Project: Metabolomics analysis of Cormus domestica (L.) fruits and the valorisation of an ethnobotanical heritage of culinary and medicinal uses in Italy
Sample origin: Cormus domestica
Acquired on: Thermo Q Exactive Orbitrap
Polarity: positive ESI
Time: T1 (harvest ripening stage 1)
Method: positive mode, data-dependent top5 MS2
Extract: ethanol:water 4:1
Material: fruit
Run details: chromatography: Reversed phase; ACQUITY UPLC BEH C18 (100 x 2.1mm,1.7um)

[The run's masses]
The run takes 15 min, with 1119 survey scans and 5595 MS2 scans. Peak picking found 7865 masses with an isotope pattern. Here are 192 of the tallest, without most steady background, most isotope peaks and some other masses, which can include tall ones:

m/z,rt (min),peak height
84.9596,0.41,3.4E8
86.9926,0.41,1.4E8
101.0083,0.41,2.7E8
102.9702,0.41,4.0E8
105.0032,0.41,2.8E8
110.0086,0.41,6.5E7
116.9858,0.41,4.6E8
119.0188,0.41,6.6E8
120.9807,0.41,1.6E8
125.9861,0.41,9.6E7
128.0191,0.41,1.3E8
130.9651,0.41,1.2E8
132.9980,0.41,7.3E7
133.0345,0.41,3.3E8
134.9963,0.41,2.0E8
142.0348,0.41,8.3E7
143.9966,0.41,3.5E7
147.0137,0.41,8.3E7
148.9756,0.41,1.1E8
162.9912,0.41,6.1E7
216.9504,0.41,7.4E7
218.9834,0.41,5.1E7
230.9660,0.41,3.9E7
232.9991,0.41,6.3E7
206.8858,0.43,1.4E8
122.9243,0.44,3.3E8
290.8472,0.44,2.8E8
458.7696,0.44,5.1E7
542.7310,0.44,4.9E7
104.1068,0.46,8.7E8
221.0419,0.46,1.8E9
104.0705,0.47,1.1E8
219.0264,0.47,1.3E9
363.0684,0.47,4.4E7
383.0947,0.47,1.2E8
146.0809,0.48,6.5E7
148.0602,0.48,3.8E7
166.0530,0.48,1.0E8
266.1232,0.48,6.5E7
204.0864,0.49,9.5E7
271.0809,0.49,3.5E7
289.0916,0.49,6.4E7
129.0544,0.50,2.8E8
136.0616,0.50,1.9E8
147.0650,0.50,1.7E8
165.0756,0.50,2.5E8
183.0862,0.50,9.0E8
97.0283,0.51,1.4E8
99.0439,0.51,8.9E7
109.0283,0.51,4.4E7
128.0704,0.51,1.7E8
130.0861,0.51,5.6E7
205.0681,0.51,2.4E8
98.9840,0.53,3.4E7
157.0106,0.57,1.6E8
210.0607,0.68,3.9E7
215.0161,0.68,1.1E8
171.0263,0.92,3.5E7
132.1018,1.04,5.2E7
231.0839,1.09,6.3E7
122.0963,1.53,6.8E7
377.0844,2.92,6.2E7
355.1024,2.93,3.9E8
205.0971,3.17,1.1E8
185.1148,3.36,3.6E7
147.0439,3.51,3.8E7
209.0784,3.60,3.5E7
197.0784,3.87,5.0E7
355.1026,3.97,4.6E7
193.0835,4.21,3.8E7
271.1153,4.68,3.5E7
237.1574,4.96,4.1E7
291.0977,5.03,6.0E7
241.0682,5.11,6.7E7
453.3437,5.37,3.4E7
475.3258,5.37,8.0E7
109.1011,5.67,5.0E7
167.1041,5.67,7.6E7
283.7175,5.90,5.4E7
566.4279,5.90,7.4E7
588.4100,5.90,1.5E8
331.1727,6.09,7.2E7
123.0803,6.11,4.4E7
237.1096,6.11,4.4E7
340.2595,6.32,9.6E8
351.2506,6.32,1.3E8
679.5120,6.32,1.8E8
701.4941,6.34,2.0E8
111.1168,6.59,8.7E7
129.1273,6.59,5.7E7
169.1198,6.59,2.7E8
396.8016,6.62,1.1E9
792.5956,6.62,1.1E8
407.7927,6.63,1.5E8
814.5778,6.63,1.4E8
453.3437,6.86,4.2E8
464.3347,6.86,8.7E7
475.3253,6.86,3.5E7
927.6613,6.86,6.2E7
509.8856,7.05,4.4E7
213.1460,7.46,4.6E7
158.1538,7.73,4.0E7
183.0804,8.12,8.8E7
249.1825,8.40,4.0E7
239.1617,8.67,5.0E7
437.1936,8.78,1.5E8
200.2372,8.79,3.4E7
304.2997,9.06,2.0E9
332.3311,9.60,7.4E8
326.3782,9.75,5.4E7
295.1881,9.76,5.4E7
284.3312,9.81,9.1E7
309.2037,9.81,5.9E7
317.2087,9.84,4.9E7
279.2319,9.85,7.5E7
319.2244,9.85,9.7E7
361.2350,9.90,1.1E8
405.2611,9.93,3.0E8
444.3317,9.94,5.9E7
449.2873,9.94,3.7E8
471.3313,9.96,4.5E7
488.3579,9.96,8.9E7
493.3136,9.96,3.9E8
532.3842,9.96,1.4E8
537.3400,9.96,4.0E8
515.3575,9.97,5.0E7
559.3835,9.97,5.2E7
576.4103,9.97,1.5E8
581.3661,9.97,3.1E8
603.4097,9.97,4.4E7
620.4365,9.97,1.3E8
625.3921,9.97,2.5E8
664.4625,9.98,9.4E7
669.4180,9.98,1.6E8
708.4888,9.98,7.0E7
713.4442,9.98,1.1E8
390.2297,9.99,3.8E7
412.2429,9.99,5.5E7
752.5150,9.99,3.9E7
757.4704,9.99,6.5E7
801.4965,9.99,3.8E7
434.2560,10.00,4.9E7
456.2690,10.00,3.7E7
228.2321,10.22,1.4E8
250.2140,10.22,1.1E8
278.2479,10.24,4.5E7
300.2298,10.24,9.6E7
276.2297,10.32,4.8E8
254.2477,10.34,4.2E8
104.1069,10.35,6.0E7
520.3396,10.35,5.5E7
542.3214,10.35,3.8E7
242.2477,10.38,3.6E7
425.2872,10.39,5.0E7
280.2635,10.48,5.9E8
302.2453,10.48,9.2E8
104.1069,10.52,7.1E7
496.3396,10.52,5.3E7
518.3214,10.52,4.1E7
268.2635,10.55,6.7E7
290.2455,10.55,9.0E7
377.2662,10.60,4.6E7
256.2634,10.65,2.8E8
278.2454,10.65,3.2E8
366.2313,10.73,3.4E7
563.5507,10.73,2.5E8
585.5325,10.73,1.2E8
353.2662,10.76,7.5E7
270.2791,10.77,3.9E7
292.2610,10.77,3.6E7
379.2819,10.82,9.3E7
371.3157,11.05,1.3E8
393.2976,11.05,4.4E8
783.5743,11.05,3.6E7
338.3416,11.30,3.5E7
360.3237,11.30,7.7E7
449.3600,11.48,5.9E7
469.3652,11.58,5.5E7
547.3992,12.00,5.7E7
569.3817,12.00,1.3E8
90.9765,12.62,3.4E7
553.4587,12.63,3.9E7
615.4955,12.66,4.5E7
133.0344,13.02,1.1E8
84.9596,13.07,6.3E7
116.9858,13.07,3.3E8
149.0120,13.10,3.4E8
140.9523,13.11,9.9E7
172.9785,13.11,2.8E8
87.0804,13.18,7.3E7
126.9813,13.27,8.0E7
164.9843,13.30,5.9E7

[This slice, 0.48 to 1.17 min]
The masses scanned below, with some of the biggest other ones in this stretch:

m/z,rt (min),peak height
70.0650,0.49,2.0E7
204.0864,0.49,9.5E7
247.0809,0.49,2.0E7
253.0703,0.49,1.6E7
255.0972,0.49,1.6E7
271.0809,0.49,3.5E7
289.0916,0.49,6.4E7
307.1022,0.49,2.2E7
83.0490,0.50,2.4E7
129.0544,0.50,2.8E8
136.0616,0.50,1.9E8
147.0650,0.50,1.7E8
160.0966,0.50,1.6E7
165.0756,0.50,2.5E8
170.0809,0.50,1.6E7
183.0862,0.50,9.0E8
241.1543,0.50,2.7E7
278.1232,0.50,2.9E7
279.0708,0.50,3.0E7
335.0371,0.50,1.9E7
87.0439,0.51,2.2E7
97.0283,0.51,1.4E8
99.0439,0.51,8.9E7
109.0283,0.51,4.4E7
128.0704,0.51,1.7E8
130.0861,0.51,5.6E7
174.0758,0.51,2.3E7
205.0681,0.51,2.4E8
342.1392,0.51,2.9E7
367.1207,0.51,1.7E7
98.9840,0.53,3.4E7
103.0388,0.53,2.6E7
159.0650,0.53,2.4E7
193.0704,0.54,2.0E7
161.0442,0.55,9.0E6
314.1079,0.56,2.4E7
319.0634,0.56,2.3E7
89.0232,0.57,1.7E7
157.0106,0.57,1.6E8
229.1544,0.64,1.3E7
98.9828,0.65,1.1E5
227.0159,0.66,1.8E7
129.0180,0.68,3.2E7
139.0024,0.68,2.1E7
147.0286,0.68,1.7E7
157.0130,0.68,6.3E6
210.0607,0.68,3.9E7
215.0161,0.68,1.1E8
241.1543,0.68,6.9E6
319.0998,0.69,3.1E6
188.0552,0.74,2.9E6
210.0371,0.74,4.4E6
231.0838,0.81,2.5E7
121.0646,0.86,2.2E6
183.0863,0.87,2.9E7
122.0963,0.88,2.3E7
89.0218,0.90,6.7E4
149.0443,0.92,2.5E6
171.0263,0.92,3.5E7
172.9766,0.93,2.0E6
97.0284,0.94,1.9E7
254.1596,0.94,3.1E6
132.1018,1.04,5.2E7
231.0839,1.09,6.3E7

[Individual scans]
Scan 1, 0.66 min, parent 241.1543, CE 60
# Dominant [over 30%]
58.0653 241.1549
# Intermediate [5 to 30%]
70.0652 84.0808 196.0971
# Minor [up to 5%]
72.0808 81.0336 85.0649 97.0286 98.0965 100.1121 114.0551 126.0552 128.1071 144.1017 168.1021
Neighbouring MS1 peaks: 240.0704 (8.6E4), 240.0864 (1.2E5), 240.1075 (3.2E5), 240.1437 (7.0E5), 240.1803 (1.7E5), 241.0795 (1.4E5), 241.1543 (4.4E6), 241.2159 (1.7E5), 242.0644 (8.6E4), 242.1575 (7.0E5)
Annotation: Ion formula C12H21N2O3+; adduct and structure open. Estimated probability 1.00.
Annotated peaks:
241.1549 precursor
196.0971 C10H14NO3+ (loss of C2H7N)
128.1071 C7H14NO+ (loss of C5H7NO2)
98.0965 C6H12N+ (loss of C6H9NO3)
84.0808 C5H10N+ (loss of C7H11NO3)
70.0652 C4H8N+ (loss of C8H13NO3)
58.0653 C3H8N+ (loss of C9H13NO3)

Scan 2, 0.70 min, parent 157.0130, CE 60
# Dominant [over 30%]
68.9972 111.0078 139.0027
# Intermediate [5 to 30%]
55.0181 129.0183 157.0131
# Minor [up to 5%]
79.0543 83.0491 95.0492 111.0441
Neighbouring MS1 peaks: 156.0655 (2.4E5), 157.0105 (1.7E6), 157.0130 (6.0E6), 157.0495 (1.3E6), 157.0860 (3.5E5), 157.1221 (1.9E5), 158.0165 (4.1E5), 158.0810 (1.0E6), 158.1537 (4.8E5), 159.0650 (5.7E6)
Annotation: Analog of 3-(4-methoxy-6-oxopyran-2-yl)butanoic acid (COc1cc(C(C)CC(=O)O)oc(=O)c1); mass difference -56.0626, -C4H8. Formula C6H4O5, [M+H]+. The formula is firmer than the structure.
Annotated peaks:
157.0131 precursor
111.0078 C5H3O3+ (loss of CH2O2)
68.9972 C3HO2+ (loss of C3H4O3)
55.0181 C3H3O+ (loss of C3H2O4)

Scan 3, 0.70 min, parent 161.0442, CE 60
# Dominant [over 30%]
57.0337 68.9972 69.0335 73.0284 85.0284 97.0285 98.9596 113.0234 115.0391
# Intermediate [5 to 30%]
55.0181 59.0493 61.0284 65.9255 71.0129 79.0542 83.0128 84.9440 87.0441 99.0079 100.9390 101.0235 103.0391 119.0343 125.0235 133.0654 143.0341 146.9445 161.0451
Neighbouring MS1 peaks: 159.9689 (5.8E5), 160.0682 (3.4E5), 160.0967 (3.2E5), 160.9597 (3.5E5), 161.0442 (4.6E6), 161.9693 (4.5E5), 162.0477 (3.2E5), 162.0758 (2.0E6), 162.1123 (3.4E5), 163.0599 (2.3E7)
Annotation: Ion formula C6H9O5+; adduct and structure open. Estimated probability 1.00.
Annotated peaks:
161.0451 precursor
143.0341 C6H7O4+ (loss of H2O)
125.0235 C6H5O3+ (loss of 2 H2O)
119.0343 C4H7O4+ (loss of C2H2O)
115.0391 C5H7O3+ (loss of CH2O2)
113.0234 C5H5O3+ (loss of CH4O2)
103.0391 C4H7O3+ (loss of C2H2O2)
101.0235 C4H5O3+ (loss of C2H4O2)
99.0079 C4H3O3+ (loss of C2H6O2)
97.0285 C5H5O2+ (loss of CH2O2 + H2O)
87.0441 C4H7O2+ (loss of C2H2O3)
85.0284 C4H5O2+ (loss of C2H4O3)
83.0128 C4H3O2+ (loss of C2H6O3)
73.0284 C3H5O2+ (loss of C3H4O3)
71.0129 C3H3O2+ (loss of C3H6O3)
69.0335 C4H5O+ (loss of C2H4O4)
68.9972 C3HO2+ (loss of C3H8O3)
61.0284 C2H5O2+ (loss of C4H4O3)
59.0493 C3H7O+ (loss of C3H2O4)
57.0337 C3H5O+ (loss of C3H4O4)
55.0181 C3H3O+ (loss of C3H6O4)
Candidates for C6H8O5 [M+H]+, with the chance of each:
3-dehydrolevoglucosan, O=C1C(O)C2COC(O2)C1O 0.14
something else 0.86

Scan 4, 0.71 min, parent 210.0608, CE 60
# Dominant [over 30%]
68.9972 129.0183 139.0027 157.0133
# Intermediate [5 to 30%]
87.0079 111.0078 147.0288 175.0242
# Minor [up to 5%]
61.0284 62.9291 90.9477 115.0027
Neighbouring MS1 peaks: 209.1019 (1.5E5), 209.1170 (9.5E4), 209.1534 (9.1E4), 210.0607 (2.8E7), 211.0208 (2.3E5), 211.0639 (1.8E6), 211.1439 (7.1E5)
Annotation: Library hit: Citric acid; C6H8O7; [M+NH4]+; O=C(O)CC(O)(CC(=O)O)C(=O)O.
Annotated peaks:
175.0242 C6H7O6+ (loss of H2O + NH3)
157.0133 C6H5O5+ (loss of 2 H2O + NH3)
147.0288 C5H7O5+ (loss of CH5NO2)
129.0183 C5H5O4+
115.0027 C4H3O4+
111.0078 C5H3O3+
87.0079 C3H3O3+ (loss of C3H9NO4)
68.9972 C3HO2+

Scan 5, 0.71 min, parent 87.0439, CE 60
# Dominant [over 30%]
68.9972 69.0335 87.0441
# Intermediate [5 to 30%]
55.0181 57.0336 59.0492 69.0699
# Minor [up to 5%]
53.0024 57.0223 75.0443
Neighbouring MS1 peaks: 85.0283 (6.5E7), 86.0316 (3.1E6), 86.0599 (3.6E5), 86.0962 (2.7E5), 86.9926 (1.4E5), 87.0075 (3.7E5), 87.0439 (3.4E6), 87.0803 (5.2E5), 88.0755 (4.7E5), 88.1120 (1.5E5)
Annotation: Ion formula C4H7O2+; adduct and structure open. Estimated probability 0.95.
Annotated peaks:
87.0441 precursor
69.0335 C4H5O+ (loss of H2O)
59.0492 C3H7O+ (loss of CO)
57.0336 C3H5O+ (loss of CH2O)
55.0181 C3H3O+ (loss of CH4O)
53.0024 C3HO+

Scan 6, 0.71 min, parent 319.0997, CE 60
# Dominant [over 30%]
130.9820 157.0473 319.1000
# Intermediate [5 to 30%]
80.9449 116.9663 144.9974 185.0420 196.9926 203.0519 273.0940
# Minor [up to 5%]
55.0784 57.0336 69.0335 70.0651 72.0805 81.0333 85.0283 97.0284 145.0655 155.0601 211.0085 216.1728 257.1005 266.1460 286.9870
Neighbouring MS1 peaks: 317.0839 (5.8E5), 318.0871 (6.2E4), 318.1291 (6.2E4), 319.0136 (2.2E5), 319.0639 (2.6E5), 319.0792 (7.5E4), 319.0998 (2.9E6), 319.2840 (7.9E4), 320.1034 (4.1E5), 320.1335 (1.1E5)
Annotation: Likely formula C11H20O9 ([M+Na]+, ion C11H20NaO9+). Estimated probability 0.98.
Annotated peaks:
319.1000 precursor
273.0940 C10H18NaO7+ (loss of CH2O2)
257.1005 C10H18NaO6+ (loss of CH2O3)
211.0085 C5H7O9+ (loss of C6H13Na)
203.0519 C6H12NaO6+ (loss of C5H8O3)
185.0420 C6H10NaO5+ (loss of C5H10O4)
157.0473 C5H10NaO4+ (loss of C6H10O5)
85.0283 C4H5O2+
81.0333 C5H5O+
69.0335 C4H5O+
57.0336 C3H5O+

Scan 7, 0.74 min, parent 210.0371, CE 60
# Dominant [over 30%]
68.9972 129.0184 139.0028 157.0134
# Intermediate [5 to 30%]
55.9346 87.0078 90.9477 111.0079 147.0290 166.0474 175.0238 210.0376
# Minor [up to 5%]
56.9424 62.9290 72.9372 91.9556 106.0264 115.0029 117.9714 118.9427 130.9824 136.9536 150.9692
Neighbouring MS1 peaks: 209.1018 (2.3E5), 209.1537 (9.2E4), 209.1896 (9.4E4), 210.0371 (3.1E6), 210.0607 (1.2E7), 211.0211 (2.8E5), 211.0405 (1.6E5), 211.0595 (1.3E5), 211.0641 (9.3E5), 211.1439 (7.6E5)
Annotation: Ion formula C7H9NNaO5+; adduct and structure open. This ion alone may not settle the call. Estimated probability 0.98.
Annotated peaks:
210.0376 precursor
166.0474 C6H9NNaO3+ (loss of CO2)
157.0134 C6H5O5+ (loss of CH4NNa)
147.0290 C5H7O5+ (loss of C2H2NNa)
129.0184 C5H5O4+ (loss of C2H4NNaO)
115.0029 C4H3O4+ (loss of C3H6NNaO)
111.0079 C5H3O3+ (loss of C2H6NNaO2)
87.0078 C3H3O3+ (loss of C4H6NNaO2)
68.9972 C3HO2+ (loss of C4H8NNaO3)

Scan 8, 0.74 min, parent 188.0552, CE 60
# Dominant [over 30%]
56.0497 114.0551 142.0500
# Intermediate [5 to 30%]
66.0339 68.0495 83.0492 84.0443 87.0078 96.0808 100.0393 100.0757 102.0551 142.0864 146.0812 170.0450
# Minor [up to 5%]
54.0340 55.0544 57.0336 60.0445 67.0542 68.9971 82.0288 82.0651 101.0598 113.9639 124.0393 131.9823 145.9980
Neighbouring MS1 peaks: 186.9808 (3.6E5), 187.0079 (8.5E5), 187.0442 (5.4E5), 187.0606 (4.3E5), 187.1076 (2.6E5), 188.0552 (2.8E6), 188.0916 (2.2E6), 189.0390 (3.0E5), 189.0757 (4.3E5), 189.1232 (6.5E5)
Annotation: Ion formula C7H10NO5+; adduct and structure open. Estimated probability 1.00.
Annotated peaks:
170.0450 C7H8NO4+ (loss of H2O)
142.0500 C6H8NO3+ (loss of CH2O2)
114.0551 C5H8NO2+ (loss of C2H2O3)
102.0551 C4H8NO2+ (loss of C3H2O3)
100.0757 C5H10NO+ (loss of C2O4)
100.0393 C4H6NO2+ (loss of C3H4O3)
87.0078 C3H3O3+ (loss of C4H7NO2)
84.0443 C4H6NO+ (loss of C3H4O4)
83.0492 C5H7O+ (loss of C2H3NO4)
82.0651 C5H8N+ (loss of C2H2O5)
68.0495 C4H6N+ (loss of C3H4O5)
67.0542 C5H7+ (loss of C2H3NO5)
66.0339 C4H4N+ (loss of C3H6O5)
60.0445 C2H6NO+ (loss of C5H4O4)
56.0497 C3H6N+ (loss of C4H4O5)

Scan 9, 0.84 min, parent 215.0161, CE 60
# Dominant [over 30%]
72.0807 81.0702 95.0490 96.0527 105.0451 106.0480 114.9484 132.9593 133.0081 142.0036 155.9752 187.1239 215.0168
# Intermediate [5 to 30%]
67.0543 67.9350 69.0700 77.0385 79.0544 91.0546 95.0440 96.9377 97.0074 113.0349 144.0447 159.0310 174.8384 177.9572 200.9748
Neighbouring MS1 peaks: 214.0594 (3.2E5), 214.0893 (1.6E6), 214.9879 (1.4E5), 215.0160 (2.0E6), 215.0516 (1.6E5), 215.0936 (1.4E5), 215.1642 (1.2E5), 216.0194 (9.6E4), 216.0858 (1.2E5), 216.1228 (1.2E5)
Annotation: Appears at about the same time as scan 4, and the two masses fit one molecule, C6H8O7, as [M+NH4]+ there and [M+Na]+ here. That would make the ion C6H8NaO7+.

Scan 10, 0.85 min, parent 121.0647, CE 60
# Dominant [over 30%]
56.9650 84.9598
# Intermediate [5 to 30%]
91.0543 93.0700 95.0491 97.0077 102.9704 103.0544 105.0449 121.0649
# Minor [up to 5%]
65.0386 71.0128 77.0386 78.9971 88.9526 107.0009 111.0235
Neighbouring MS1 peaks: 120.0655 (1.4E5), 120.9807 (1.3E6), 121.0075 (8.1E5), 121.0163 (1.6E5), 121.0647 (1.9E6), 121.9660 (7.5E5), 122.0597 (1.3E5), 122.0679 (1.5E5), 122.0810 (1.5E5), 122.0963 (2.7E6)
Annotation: Ion formula probably C8H9O+. This spectrum alone may not be enough to confirm it. Some main peaks are unassigned, so the spectrum may be mixed. The spectrum may be mixed.

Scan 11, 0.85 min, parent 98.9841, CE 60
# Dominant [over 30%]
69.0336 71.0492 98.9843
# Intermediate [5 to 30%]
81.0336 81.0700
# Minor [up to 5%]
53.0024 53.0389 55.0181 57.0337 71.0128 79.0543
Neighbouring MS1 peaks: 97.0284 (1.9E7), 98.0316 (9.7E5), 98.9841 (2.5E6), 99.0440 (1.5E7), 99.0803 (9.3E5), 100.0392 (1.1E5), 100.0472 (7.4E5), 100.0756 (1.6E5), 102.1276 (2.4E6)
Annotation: No confident formula. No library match. The spectrum may be mixed.

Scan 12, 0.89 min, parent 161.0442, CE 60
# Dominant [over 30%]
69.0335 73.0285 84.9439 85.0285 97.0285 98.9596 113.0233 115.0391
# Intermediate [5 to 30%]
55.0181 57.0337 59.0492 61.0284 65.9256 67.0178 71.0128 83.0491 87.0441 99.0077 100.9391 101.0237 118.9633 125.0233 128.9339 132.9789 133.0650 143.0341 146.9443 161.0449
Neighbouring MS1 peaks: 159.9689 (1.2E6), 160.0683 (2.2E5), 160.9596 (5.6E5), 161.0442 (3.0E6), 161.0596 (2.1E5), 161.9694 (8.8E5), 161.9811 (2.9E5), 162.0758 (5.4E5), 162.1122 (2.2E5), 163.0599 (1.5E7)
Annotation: Ion formula C6H9O5+; adduct and structure open. Estimated probability 1.00.
Annotated peaks:
161.0449 precursor
143.0341 C6H7O4+ (loss of H2O)
125.0233 C6H5O3+ (loss of 2 H2O)
115.0391 C5H7O3+ (loss of CH2O2)
113.0233 C5H5O3+ (loss of CH4O2)
101.0237 C4H5O3+ (loss of C2H4O2)
99.0077 C4H3O3+ (loss of C2H6O2)
97.0285 C5H5O2+ (loss of CH2O2 + H2O)
87.0441 C4H7O2+ (loss of C2H2O3)
85.0285 C4H5O2+ (loss of C2H4O3)
83.0491 C5H7O+ (loss of CH2O4)
73.0285 C3H5O2+ (loss of C3H4O3)
71.0128 C3H3O2+ (loss of C3H6O3)
69.0335 C4H5O+ (loss of C2H4O4)
67.0178 C4H3O+ (loss of C2H6O4)
61.0284 C2H5O2+ (loss of C4H4O3)
59.0492 C3H7O+ (loss of C3H2O4)
57.0337 C3H5O+ (loss of C3H4O4)
55.0181 C3H3O+ (loss of C3H6O4)
Candidates for C6H8O5 [M+H]+, with the chance of each:
3-dehydrolevoglucosan, O=C1C(O)C2COC(O2)C1O 0.14
something else 0.86

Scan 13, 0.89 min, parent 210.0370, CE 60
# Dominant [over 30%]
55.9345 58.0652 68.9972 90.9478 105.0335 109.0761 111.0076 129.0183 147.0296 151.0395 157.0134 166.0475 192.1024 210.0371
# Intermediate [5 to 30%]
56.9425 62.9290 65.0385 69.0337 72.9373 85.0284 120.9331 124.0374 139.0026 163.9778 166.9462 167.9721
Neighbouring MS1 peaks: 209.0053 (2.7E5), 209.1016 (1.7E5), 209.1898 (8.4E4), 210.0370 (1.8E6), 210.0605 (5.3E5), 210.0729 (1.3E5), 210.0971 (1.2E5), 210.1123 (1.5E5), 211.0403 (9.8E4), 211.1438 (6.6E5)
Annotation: Ion formula C7H9NNaO5+; adduct and structure open. This ion alone may not settle the call. Estimated probability 0.98.
Annotated peaks:
210.0371 precursor
166.0475 C6H9NNaO3+ (loss of CO2)
157.0134 C6H5O5+ (loss of CH4NNa)
147.0296 C5H7O5+ (loss of C2H2NNa)
129.0183 C5H5O4+ (loss of C2H4NNaO)
124.0374 C4H7NNaO2+ (loss of C3H2O3)
111.0076 C5H3O3+ (loss of C2H6NNaO2)
105.0335 C7H5O+
85.0284 C4H5O2+ (loss of C3H4NNaO3)
69.0337 C4H5O+ (loss of C3H4NNaO4)
68.9972 C3HO2+ (loss of C4H8NNaO3)
65.0385 C5H5+ (loss of C2H4NNaO5)
58.0652 C3H8N+ (loss of C4HNaO5)

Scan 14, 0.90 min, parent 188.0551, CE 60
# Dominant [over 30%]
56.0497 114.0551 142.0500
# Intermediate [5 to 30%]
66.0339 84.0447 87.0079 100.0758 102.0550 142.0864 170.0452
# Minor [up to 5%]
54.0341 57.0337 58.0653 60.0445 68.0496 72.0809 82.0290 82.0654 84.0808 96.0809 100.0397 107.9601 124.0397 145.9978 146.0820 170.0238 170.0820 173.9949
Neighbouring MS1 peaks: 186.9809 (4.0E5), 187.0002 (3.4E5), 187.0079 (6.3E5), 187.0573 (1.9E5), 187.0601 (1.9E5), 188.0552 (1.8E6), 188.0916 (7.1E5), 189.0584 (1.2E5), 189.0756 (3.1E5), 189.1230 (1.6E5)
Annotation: Ion formula C7H10NO5+; adduct and structure open. Estimated probability 1.00.
Annotated peaks:
170.0452 C7H8NO4+ (loss of H2O)
142.0500 C6H8NO3+ (loss of CH2O2)
124.0397 C6H6NO2+ (loss of CH2O2 + H2O)
114.0551 C5H8NO2+ (loss of C2H2O3)
102.0550 C4H8NO2+ (loss of C3H2O3)
100.0758 C5H10NO+ (loss of C2O4)
100.0397 C4H6NO2+ (loss of C3H4O3)
87.0079 C3H3O3+ (loss of C4H7NO2)
84.0447 C4H6NO+ (loss of C3H4O4)
68.0496 C4H6N+ (loss of C3H4O5)
66.0339 C4H4N+ (loss of C3H6O5)
60.0445 C2H6NO+ (loss of C5H4O4)
56.0497 C3H6N+ (loss of C4H4O5)
54.0341 C3H4N+ (loss of C4H6O5)

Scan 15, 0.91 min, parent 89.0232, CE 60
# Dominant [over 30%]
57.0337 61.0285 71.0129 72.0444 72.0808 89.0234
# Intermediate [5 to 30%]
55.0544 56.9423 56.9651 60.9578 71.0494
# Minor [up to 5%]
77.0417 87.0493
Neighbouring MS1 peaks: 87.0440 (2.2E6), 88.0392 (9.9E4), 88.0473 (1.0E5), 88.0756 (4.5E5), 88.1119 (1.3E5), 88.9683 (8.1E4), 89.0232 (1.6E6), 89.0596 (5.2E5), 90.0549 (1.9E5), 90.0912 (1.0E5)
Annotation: Likely formula C3H4O3 ([M+H]+, ion C3H5O3+).

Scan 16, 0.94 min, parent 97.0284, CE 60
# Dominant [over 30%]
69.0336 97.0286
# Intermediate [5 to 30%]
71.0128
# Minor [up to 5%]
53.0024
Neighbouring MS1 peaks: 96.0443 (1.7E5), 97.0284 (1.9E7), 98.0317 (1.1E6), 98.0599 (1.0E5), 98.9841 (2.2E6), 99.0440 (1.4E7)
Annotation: Ion formula C5H5O2+; adduct and structure open. Estimated probability 1.00.
Annotated peaks:
97.0286 precursor
71.0128 C3H3O2+ (loss of C2H2)
69.0336 C4H5O+ (loss of CO)

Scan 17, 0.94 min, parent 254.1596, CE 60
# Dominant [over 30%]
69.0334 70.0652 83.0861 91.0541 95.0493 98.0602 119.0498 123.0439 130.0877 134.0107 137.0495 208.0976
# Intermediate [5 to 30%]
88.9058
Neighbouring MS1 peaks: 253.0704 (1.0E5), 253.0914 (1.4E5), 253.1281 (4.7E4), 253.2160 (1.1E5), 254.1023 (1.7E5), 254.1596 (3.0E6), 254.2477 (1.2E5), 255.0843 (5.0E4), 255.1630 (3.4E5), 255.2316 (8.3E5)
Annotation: Ion formula probably C10H24NO6+. Estimated probability 0.63.
Annotated peaks:
123.0439 C7H7O2+
119.0498 C8H7O+
98.0602 C5H8NO+
95.0493 C6H7O+
91.0541 C7H7+
83.0861 C6H11+
70.0652 C4H8N+
69.0334 C4H5O+

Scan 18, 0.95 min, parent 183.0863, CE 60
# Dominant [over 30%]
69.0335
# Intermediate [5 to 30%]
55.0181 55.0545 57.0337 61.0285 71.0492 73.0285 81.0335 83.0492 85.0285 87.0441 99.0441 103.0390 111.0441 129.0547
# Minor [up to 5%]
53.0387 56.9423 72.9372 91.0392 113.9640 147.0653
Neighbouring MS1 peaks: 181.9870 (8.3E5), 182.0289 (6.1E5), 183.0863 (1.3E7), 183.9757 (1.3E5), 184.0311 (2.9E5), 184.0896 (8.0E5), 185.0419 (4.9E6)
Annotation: Formula C6H14O6, ion [M+H]+. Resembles Mannitol (OC(CO)C(O)C(O)C(O)CO) but not peak for peak; possibly an isomer.
Annotated peaks:
147.0653 C6H11O4+ (loss of 2 H2O)
129.0547 C6H9O3+ (loss of 3 H2O)
111.0441 C6H7O2+
103.0390 C4H7O3+
99.0441 C5H7O2+
91.0392 C3H7O3+ (loss of C3H8O3)
87.0441 C4H7O2+
85.0285 C4H5O2+
83.0492 C5H7O+
81.0335 C5H5O+
73.0285 C3H5O2+
71.0492 C4H7O+
69.0335 C4H5O+
61.0285 C2H5O2+ (loss of C4H10O4)
57.0337 C3H5O+
55.0545 C4H7+
55.0181 C3H3O+
53.0387 C4H5+

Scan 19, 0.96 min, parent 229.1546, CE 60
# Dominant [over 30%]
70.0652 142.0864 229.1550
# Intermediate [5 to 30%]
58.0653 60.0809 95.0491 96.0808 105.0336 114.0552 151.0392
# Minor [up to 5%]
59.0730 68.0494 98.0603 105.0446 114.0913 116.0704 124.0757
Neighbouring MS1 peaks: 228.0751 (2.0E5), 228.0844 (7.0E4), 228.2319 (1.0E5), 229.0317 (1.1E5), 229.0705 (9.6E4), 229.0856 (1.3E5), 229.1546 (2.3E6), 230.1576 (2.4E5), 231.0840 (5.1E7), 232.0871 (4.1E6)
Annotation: Ion formula C11H21N2O3+; adduct and structure open. Estimated probability 0.99.
Annotated peaks:
229.1550 precursor
142.0864 C7H12NO2+ (loss of C4H9NO)
114.0552 C5H8NO2+ (loss of C6H13NO)
105.0336 C7H5O+
96.0808 C6H10N+ (loss of C5H11NO3)
95.0491 C6H7O+ (loss of C5H14N2O2)
70.0652 C4H8N+ (loss of C7H13NO3)
60.0809 C3H10N+ (loss of C8H11NO3)
58.0653 C3H8N+ (loss of C8H13NO3)

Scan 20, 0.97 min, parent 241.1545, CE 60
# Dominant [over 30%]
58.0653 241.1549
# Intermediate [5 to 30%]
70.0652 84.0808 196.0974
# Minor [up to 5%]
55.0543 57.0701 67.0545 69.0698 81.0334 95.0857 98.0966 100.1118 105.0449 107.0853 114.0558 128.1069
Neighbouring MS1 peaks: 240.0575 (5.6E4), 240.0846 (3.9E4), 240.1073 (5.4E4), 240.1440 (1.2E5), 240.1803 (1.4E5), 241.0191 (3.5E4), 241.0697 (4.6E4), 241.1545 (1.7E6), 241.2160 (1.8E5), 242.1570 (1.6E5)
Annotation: Ion formula C12H21N2O3+; adduct and structure open. Estimated probability 1.00.
Annotated peaks:
241.1549 precursor
196.0974 C10H14NO3+ (loss of C2H7N)
128.1069 C7H14NO+ (loss of C5H7NO2)
107.0853 C8H11+ (loss of C4H10N2O3)
98.0966 C6H12N+ (loss of C6H9NO3)
84.0808 C5H10N+ (loss of C7H11NO3)
81.0334 C5H5O+ (loss of C7H16N2O2)
70.0652 C4H8N+ (loss of C8H13NO3)
58.0653 C3H8N+ (loss of C9H13NO3)
55.0543 C4H7+ (loss of C8H14N2O3)

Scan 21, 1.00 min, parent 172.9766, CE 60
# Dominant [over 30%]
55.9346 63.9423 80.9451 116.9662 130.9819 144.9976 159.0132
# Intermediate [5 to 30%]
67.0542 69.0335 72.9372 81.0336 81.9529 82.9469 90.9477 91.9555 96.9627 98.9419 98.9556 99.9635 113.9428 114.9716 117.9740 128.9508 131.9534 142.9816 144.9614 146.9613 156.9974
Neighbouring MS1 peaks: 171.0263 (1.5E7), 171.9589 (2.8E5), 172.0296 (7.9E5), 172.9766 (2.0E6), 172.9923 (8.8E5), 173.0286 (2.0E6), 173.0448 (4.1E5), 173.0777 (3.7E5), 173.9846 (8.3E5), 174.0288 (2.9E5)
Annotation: Reads as inorganic or metal-containing ion. Estimated probability 0.80. The spectrum may be mixed.

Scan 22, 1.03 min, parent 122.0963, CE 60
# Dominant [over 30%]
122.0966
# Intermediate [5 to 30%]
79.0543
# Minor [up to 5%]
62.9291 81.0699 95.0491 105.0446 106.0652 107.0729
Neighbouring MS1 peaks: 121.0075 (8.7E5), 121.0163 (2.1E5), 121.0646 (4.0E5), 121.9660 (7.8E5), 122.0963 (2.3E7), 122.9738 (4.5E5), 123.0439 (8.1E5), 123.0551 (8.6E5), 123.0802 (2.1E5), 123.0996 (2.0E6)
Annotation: Ion formula C8H12N+; adduct and structure open. Estimated probability 1.00.
Annotated peaks:
122.0966 precursor
107.0729 C7H9N+•
106.0652 C7H8N+ (loss of CH4)
81.0699 C6H9+ (loss of C2H3N)
79.0543 C6H7+ (loss of C2H5N)

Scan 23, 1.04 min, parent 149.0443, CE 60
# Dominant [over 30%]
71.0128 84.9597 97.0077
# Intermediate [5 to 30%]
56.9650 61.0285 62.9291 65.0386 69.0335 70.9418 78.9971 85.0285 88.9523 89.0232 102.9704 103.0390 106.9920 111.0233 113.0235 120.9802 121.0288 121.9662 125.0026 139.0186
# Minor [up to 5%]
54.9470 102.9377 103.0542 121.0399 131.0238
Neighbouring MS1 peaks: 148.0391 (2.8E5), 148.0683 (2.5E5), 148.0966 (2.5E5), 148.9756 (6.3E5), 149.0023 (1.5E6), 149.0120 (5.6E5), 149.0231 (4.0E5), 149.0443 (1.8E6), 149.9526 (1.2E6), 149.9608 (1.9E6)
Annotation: Likely formula C5H8O5 ([M+H]+, ion C5H9O5+). Some main peaks are unassigned, so the spectrum may be mixed. The spectrum may be mixed.

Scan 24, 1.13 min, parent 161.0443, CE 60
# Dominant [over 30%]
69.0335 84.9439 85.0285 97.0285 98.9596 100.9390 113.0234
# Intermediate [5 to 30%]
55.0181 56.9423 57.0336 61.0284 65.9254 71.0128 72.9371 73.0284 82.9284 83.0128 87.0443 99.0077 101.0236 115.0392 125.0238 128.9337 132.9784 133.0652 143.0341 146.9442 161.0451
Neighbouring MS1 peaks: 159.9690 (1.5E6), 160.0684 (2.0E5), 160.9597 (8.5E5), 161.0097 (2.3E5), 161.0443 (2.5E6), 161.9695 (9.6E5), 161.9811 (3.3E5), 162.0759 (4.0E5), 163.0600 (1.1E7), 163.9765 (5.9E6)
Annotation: Ion formula C6H9O5+; adduct and structure open. Estimated probability 1.00.
Annotated peaks:
161.0451 precursor
143.0341 C6H7O4+ (loss of H2O)
125.0238 C6H5O3+ (loss of 2 H2O)
115.0392 C5H7O3+ (loss of CH2O2)
113.0234 C5H5O3+ (loss of CH4O2)
101.0236 C4H5O3+ (loss of C2H4O2)
99.0077 C4H3O3+ (loss of C2H6O2)
97.0285 C5H5O2+ (loss of CH2O2 + H2O)
87.0443 C4H7O2+ (loss of C2H2O3)
85.0285 C4H5O2+ (loss of C2H4O3)
83.0128 C4H3O2+ (loss of C2H6O3)
73.0284 C3H5O2+ (loss of C3H4O3)
71.0128 C3H3O2+ (loss of C3H6O3)
69.0335 C4H5O+ (loss of C2H4O4)
61.0284 C2H5O2+ (loss of C4H4O3)
57.0336 C3H5O+ (loss of C3H4O4)
55.0181 C3H3O+ (loss of C3H6O4)
Candidates for C6H8O5 [M+H]+, with the chance of each:
3-dehydrolevoglucosan, O=C1C(O)C2COC(O2)C1O 0.14
something else 0.86

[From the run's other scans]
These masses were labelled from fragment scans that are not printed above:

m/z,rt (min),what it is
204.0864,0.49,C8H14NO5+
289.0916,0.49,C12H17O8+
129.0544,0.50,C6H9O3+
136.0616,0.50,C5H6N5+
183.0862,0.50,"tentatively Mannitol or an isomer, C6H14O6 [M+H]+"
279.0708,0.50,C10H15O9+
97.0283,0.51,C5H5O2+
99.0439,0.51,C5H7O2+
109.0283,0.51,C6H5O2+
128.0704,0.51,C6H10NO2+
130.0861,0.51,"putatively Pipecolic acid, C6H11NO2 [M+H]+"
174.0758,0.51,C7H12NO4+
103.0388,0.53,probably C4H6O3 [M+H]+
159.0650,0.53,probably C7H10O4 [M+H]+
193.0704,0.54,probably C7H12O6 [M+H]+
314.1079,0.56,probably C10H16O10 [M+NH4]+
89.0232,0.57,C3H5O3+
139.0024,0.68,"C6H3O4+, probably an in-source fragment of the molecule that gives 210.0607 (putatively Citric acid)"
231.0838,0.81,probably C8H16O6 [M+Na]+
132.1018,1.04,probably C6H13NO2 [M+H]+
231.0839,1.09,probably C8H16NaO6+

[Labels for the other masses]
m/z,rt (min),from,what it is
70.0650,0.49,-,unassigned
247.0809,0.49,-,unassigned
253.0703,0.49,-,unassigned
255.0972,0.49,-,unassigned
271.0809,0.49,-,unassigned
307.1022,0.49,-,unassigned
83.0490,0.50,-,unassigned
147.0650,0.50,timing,probably [M+H-2H2O]+ of the molecule that gives 183.0862 (tentatively Mannitol or an isomer)
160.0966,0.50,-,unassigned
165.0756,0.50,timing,probably [M+H-H2O]+ of the molecule that gives 183.0862 (tentatively Mannitol or an isomer)
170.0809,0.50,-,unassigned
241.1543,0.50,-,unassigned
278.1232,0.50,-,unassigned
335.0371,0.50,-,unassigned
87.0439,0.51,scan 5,C4H7O2+
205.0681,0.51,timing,probably [M+Na]+ of the molecule that gives 183.0862 (tentatively Mannitol or an isomer)
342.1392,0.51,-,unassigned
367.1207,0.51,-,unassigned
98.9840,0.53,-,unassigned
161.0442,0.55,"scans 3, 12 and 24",C6H9O5+
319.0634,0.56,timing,probably [M+Na]+ of the molecule that gives 314.1079 (C10H16O10)
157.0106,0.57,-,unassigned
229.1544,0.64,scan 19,C11H21N2O3+
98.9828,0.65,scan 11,unassigned
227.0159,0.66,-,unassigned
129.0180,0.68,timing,probably an in-source fragment of the molecule that gives 210.0607 (putatively Citric acid)
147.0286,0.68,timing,probably an in-source fragment of the molecule that gives 210.0607 (putatively Citric acid)
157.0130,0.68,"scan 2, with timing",probably [M+H-2H2O]+ of the molecule that gives 210.0607 (putatively Citric acid)
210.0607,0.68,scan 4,"putatively Citric acid, C6H8O7 [M+NH4]+"
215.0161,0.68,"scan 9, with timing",probably [M+Na]+ of the molecule that gives 210.0607 (putatively Citric acid)
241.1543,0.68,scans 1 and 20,C12H21N2O3+
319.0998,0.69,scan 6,probably C11H20O9 [M+Na]+
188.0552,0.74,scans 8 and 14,C7H10NO5+
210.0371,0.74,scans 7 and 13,probably C7H9NNaO5+
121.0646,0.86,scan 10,tentatively C8H9O+ (the spectrum may be mixed)
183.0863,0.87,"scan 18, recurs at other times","tentatively Mannitol or an isomer, C6H14O6 [M+H]+ (perhaps background, or a peak's tail)"
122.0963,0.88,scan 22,C8H12N+
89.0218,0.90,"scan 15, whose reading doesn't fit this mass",unassigned
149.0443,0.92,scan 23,probably C5H8O5 [M+H]+ (the spectrum may be mixed)
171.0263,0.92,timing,probably [M+Na]+ of the molecule that gives 149.0443 (C5H8O5)
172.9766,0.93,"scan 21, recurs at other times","probably an inorganic or metal-containing ion (perhaps background, or a peak's tail)"
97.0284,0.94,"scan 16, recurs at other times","C5H5O2+ (perhaps background, or a peak's tail)"
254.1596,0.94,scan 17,tentatively C10H24NO6+

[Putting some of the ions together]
- At 0.50 min, 4 masses probably come from one molecule, tentatively Mannitol or an isomer (C6H14O6): 183.0862 [M+H]+, 205.0681 [M+Na]+, 165.0756 [M+H-H2O]+ and 147.0650 [M+H-2H2O]+.
- At 0.56 min, 2 masses probably come from one molecule, C10H16O10: 314.1079 [M+NH4]+ and 319.0634 [M+Na]+.
- At 0.68 min, 6 masses probably come from one molecule, putatively Citric acid (C6H8O7): 210.0607 [M+NH4]+, 215.0161 [M+Na]+, 157.0130 [M+H-2H2O]+, 129.0180 fragment, 139.0024 fragment and 147.0286 fragment.
- At 0.92 min, 2 masses probably come from one molecule, C5H8O5: 149.0443 [M+H]+ and 171.0263 [M+Na]+.